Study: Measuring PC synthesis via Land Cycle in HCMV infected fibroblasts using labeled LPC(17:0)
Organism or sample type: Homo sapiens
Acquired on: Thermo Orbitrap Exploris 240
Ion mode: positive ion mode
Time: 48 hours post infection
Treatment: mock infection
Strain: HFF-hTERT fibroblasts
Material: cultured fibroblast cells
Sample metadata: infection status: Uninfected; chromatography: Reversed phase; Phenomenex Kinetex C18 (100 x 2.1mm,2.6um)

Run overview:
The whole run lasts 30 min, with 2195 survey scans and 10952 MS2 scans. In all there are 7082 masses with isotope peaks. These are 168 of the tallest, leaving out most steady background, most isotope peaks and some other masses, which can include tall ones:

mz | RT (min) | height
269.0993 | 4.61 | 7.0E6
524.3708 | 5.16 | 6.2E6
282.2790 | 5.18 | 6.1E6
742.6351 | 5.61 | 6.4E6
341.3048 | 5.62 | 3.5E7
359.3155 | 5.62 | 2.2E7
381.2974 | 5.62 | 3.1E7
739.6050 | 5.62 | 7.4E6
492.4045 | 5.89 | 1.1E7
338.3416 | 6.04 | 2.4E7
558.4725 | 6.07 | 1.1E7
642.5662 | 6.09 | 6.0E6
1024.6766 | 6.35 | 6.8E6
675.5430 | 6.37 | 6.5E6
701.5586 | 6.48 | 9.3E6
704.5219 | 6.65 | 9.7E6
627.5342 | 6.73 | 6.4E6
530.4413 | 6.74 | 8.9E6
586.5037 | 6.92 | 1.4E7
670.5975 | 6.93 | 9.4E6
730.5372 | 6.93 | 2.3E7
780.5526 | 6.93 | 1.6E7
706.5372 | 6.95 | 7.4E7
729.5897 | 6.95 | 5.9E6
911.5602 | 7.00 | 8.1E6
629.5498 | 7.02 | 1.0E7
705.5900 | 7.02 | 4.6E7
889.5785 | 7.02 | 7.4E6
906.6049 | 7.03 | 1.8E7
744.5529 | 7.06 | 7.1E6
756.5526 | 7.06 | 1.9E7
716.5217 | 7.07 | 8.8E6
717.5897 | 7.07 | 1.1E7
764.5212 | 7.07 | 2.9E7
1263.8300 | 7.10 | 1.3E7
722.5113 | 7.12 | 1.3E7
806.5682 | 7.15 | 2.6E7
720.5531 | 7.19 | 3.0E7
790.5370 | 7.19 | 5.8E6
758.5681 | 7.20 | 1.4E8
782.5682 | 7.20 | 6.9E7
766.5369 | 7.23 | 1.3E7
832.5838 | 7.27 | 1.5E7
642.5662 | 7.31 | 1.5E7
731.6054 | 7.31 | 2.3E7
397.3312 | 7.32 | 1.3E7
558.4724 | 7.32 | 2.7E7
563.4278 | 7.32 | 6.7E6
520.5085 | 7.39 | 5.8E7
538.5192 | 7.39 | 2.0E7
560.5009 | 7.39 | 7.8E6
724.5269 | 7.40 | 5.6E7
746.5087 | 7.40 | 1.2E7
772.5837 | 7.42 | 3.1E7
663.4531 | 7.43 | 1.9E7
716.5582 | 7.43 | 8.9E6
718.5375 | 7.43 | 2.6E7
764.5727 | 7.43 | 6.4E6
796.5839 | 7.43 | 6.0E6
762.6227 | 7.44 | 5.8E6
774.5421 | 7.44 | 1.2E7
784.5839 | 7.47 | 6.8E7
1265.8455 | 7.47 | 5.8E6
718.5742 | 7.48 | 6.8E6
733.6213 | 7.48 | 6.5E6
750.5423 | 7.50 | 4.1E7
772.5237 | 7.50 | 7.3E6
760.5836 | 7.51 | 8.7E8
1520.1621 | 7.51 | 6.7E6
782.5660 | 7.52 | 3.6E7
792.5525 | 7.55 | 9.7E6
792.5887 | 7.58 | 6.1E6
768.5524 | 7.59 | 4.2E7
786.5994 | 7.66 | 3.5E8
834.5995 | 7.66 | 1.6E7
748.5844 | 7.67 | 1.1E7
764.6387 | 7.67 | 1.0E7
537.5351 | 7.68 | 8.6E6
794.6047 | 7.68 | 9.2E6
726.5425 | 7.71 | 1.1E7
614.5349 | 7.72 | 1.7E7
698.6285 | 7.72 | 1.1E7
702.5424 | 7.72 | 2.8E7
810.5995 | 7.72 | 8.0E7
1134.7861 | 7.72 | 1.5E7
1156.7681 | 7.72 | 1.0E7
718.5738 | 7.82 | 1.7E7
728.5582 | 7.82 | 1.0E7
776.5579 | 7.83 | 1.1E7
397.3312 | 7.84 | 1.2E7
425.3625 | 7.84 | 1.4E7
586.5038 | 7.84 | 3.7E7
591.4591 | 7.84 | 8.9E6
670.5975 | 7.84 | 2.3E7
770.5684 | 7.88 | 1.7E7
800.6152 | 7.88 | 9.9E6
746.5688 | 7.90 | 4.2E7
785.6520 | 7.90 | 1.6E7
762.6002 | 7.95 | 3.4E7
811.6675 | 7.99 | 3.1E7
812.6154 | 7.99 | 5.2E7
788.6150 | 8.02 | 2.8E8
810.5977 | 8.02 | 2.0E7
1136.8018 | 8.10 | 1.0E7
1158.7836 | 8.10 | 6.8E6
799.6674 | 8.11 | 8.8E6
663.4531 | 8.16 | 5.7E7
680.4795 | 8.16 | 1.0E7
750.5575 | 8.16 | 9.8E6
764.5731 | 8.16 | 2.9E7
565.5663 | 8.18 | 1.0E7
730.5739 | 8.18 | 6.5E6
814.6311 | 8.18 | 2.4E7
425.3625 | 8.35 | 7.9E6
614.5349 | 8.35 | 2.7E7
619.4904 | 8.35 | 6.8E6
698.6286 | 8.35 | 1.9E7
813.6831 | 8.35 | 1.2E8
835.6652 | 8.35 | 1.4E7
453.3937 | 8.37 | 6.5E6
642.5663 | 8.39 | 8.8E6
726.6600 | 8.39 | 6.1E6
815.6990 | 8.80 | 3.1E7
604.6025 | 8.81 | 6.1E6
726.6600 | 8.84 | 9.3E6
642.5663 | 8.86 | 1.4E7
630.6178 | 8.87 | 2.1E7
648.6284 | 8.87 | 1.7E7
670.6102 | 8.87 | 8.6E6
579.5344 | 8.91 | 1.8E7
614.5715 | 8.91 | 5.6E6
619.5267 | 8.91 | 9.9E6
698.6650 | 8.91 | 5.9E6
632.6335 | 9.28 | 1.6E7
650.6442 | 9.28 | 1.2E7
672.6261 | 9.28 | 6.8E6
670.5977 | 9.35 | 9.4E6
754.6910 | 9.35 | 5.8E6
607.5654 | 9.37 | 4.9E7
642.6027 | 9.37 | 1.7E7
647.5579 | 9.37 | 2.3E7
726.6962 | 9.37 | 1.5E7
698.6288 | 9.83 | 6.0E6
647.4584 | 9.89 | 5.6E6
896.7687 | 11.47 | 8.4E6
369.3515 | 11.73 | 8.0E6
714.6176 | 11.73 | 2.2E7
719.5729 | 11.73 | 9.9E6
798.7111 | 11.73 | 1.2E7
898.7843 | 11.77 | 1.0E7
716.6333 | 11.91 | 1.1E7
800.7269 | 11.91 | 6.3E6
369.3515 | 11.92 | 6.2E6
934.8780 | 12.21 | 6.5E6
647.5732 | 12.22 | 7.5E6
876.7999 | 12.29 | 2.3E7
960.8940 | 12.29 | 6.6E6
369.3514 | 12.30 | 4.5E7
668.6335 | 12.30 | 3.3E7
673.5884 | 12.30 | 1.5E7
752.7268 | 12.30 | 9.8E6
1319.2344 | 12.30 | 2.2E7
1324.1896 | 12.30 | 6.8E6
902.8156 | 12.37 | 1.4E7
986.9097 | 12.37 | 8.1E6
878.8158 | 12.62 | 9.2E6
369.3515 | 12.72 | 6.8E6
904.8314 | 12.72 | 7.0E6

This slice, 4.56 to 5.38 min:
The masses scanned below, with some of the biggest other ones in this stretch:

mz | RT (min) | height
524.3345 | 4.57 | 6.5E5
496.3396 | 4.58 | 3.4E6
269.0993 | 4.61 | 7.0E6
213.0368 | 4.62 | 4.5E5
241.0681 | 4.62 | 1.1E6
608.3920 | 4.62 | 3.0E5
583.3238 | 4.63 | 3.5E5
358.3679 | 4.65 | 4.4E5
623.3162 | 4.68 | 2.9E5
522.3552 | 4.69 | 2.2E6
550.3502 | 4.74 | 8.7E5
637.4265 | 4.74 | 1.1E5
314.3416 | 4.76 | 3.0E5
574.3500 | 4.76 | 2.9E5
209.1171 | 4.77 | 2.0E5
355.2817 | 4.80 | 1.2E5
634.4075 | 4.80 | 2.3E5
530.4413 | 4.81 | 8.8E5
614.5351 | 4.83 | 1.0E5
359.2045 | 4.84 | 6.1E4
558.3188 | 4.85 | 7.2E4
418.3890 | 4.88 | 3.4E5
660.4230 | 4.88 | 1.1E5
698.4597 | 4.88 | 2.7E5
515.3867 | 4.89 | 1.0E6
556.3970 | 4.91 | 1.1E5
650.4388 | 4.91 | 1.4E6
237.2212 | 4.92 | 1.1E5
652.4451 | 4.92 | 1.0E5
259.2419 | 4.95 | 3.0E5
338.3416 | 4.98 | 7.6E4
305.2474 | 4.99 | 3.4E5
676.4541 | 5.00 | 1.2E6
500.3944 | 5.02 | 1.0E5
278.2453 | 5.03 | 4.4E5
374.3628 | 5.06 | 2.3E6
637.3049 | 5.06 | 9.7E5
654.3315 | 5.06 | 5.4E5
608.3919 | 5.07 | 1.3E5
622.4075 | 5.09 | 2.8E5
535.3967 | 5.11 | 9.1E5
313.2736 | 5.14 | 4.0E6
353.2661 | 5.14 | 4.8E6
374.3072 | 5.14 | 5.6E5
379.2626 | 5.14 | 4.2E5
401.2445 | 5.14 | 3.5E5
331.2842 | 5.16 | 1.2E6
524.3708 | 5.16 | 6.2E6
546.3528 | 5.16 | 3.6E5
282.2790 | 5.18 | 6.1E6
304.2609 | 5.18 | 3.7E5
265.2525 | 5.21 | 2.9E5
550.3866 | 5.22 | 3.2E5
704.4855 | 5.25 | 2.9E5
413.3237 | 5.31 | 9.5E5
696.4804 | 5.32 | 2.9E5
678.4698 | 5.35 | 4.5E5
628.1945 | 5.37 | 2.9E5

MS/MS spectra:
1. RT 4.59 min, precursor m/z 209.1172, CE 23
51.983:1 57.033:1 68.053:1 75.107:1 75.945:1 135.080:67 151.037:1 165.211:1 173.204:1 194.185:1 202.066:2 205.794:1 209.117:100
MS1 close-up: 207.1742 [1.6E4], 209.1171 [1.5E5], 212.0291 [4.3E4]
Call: Composition C12H17O3+; not identified further. Confidence 0.93.

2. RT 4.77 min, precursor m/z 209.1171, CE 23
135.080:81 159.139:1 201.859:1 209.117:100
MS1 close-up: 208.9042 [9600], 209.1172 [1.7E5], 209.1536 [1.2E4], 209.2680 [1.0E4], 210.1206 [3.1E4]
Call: Composition C12H17O3+; not identified further. Confidence 0.99.
Possible structures for C12H16O3 [M+H]+ (probability): ethyl 2-(4-methoxyphenyl)propanoate, CCOC(=O)C(C)c1ccc(OC)cc1: 0.11; something else: 0.89

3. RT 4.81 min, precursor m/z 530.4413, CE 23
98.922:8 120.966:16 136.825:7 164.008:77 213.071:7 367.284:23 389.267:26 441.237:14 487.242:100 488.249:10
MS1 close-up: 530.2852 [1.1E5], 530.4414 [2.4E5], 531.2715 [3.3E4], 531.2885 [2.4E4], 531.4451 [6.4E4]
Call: Best ion formula, uncertain: C30H60NO6+. A better scan would help confirm this. Some main peaks are unassigned, so the spectrum may be mixed.

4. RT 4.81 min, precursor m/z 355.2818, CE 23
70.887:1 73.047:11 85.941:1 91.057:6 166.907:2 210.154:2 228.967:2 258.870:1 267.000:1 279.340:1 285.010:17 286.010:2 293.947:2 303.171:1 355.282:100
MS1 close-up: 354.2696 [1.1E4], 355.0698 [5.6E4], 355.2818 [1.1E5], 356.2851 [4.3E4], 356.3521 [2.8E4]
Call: Reads as siloxane background ion. Confidence 0.95.

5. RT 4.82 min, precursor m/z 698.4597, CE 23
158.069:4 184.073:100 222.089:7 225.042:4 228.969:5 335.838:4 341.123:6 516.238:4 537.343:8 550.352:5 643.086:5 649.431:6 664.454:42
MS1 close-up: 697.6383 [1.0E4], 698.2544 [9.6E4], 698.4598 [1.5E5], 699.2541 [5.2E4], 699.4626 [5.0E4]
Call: Formula candidates: C34H69NO11P+, score 0.77; C39H65NNaO8+, score 0.23.

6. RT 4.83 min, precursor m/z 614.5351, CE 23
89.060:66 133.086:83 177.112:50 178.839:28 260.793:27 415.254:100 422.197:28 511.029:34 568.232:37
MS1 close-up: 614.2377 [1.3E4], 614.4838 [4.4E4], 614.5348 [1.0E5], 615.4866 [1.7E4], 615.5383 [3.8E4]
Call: Best ion formula, uncertain: C36H72NO6+. Some main peaks are unassigned, so the spectrum may be mixed.

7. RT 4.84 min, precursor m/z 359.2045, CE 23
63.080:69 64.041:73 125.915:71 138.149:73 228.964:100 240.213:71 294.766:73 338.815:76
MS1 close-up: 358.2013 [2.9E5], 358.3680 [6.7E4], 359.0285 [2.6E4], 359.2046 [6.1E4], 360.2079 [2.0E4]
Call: Best ion formula, uncertain: C21H28NO4+. The selected precursor is its M+1 isotope peak.

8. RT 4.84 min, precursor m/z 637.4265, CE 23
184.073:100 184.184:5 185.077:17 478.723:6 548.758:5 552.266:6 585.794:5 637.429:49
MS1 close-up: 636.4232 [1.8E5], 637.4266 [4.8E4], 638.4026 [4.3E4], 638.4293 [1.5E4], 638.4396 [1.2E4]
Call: Best ion formula, uncertain: C32H63NO9P+. The selected precursor is its M+1 isotope peak. Confidence 0.72.

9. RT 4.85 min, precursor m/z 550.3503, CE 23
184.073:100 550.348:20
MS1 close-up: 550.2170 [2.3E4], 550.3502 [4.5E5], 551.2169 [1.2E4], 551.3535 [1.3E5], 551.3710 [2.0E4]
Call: A weak lead: PC 19:1, C27H52NO8P, [M+H]+. A better scan would help confirm this. Confidence 0.67.

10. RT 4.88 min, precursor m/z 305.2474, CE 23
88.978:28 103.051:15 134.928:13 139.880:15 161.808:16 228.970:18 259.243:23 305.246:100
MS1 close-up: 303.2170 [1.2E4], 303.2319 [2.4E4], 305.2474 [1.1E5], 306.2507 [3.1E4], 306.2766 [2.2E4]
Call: Best ion formula, uncertain: C20H33O2+.

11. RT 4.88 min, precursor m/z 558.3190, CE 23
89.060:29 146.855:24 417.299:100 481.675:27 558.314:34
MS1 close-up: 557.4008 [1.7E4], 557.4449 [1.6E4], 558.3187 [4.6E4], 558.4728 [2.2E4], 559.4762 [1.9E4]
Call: Best ion formula, uncertain: C28H49NO8P+. Confidence 0.70. Likely class: Glycerophospholipids.

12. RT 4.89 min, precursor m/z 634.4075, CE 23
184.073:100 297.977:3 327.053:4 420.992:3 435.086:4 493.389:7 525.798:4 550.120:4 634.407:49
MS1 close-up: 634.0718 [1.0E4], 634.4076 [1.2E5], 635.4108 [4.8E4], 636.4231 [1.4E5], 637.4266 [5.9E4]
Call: Best ion formula, uncertain: C32H61NO9P+. Confidence 0.74. Likely class: Glycerophospholipids.

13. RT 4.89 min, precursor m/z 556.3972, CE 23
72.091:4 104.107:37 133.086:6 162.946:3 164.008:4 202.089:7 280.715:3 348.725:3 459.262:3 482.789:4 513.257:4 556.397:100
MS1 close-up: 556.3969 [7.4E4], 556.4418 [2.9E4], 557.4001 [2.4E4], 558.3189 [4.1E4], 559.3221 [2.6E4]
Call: Unassigned.

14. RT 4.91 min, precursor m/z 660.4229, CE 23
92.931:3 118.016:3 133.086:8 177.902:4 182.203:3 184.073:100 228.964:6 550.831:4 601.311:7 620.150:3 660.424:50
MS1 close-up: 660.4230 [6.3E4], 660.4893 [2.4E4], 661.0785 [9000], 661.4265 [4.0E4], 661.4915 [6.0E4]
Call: A weak lead: PS O-28:3, C34H62NO9P, [M+H]+. A better scan would help confirm this. Confidence 0.69.

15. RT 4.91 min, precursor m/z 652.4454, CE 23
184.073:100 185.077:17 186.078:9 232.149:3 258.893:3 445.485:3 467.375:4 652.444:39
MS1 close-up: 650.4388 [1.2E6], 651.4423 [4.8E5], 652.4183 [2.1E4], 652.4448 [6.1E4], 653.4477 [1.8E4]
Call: Likely the lipid PS O-27:1 (C33H64NO9P, [M+H]+). The selected precursor is its M+2 isotope peak. Confidence 0.79.

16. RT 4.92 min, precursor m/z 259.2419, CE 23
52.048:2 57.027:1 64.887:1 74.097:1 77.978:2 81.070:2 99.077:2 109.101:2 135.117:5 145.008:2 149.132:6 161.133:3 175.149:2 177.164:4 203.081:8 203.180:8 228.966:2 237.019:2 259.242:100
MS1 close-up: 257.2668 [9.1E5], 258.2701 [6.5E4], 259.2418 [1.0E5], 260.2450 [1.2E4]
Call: Comes out with scan 10, which has this ion among its fragments, so it may be a piece broken off in the ion source. Without that clue: Assigned product ions: 203.180 C15H23+, 149.132 C11H17+, 135.117 C10H15+. Composition C19H31+; not identified further. Confidence 1.00.

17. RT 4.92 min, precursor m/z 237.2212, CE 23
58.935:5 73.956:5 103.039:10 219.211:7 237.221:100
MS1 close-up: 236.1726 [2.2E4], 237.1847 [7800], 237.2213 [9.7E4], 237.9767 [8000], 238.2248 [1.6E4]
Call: Best ion formula, uncertain: C16H29O+.

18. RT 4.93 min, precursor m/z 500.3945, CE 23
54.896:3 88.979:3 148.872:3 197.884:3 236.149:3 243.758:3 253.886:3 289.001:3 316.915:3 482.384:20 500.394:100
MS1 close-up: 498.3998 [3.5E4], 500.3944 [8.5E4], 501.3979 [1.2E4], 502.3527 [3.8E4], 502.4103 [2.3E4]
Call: Best ion formula, uncertain: C28H54NO6+. Confidence 0.73.

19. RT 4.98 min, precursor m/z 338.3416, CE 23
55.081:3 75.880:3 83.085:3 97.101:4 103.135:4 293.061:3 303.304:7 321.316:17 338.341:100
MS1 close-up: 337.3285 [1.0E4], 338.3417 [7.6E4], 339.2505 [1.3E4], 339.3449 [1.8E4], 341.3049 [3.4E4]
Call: Assigned ions: 321.316 C22H41O+, 303.304 C22H39+, 97.101 C7H13+, 83.085 C6H11+. Composition C22H44NO+; not identified further. Confidence 1.00.

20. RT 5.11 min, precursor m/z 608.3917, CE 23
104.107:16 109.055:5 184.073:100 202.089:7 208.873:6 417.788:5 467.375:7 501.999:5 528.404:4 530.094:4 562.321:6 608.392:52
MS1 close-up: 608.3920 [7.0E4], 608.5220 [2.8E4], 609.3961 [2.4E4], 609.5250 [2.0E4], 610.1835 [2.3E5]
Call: Assigned ions: 184.073 C5H15NO4P+, 104.107 C5H14NO+. Composition C30H59NO9P+; not identified further. Confidence 0.96. Likely class: Glycerophospholipids.

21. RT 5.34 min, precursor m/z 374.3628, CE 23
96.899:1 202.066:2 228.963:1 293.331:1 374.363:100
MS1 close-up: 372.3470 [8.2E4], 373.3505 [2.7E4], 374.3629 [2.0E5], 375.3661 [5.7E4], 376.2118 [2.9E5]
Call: Best ion formula, uncertain: C22H48NO3+. A better scan would help confirm this.

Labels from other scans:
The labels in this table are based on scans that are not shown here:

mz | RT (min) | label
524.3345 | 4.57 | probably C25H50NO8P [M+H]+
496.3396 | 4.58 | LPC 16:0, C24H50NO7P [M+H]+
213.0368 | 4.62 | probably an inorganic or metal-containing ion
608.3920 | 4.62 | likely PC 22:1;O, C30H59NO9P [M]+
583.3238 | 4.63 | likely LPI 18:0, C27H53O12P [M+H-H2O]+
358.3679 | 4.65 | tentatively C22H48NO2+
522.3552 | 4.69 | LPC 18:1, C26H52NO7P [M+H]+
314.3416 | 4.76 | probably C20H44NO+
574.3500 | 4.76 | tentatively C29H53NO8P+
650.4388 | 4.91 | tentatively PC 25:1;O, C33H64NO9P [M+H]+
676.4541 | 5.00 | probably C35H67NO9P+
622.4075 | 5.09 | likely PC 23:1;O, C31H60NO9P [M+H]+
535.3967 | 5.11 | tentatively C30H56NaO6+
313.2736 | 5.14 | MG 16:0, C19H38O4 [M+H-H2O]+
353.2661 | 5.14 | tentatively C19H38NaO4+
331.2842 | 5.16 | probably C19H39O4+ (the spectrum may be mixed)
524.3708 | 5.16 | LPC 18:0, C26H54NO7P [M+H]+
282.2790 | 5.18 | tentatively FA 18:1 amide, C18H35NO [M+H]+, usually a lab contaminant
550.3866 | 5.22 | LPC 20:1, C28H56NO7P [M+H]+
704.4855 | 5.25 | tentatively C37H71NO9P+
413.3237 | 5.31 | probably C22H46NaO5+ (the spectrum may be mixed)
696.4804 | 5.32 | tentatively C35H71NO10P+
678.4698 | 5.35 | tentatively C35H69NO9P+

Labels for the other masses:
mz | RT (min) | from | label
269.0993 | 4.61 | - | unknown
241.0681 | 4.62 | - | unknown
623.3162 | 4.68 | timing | probably [M+Na]+ of the molecule that gives 583.3238 (likely LPI 18:0)
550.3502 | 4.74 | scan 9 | tentatively PC 19:1, C27H52NO8P [M+H]+
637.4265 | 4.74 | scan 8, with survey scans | probably an isotope peak of 636.4231
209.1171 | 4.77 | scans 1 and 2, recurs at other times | C12H17O3+ (perhaps background, or a peak's tail)
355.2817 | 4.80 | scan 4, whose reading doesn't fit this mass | unknown
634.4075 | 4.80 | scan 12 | tentatively C32H61NO9P+
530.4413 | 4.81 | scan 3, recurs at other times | tentatively C30H60NO6+ (the spectrum may be mixed) (perhaps background, or a peak's tail)
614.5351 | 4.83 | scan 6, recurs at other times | tentatively C36H72NO6+ (the spectrum may be mixed) (perhaps background, or a peak's tail)
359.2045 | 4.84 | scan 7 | perhaps an isotope peak of C21H28NO4+
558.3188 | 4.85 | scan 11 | tentatively C28H49NO8P+
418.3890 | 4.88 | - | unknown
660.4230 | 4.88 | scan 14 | tentatively PS O-28:3, C34H62NO9P [M+H]+
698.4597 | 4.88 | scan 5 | unknown
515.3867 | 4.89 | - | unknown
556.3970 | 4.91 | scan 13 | unknown
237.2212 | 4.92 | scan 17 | tentatively C16H29O+
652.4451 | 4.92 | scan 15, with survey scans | probably an isotope peak of 650.4388
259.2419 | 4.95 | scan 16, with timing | C19H31+, probably an in-source fragment of the molecule that gives 305.2474 (tentatively C20H33O2+)
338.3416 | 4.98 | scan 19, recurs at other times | C22H44NO+ (perhaps background, or a peak's tail)
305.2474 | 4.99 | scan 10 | tentatively C20H33O2+
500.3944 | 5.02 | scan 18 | tentatively C28H54NO6+
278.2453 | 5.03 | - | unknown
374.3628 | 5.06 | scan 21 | tentatively C22H48NO3+
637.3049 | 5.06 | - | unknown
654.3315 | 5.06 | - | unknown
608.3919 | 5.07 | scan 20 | C30H59NO9P+
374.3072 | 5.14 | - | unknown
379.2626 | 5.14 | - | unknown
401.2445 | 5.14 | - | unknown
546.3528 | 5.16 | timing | probably [M+Na]+ of the molecule that gives 524.3708 (LPC 18:0)
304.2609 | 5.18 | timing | probably [M+Na]+ of the molecule that gives 282.2790 (tentatively FA 18:1 amide), usually a lab contaminant
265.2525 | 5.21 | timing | probably [M+H-NH3]+ of the molecule that gives 282.2790 (tentatively FA 18:1 amide), usually a lab contaminant
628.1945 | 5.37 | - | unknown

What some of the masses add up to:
- At 4.63 min, 2 masses probably come from one molecule, likely LPI 18:0 (C27H53O12P): 583.3238 [M+H-H2O]+ and 623.3162 [M+Na]+.
- At 5.16 min, 2 masses probably come from one molecule, LPC 18:0 (C26H54NO7P): 524.3708 [M+H]+ and 546.3528 [M+Na]+.
- At 5.18 min, 3 masses probably come from one molecule, tentatively FA 18:1 amide (C18H35NO), usually a lab contaminant: 282.2790 [M+H]+, 304.2609 [M+Na]+ and 265.2525 [M+H-NH3]+.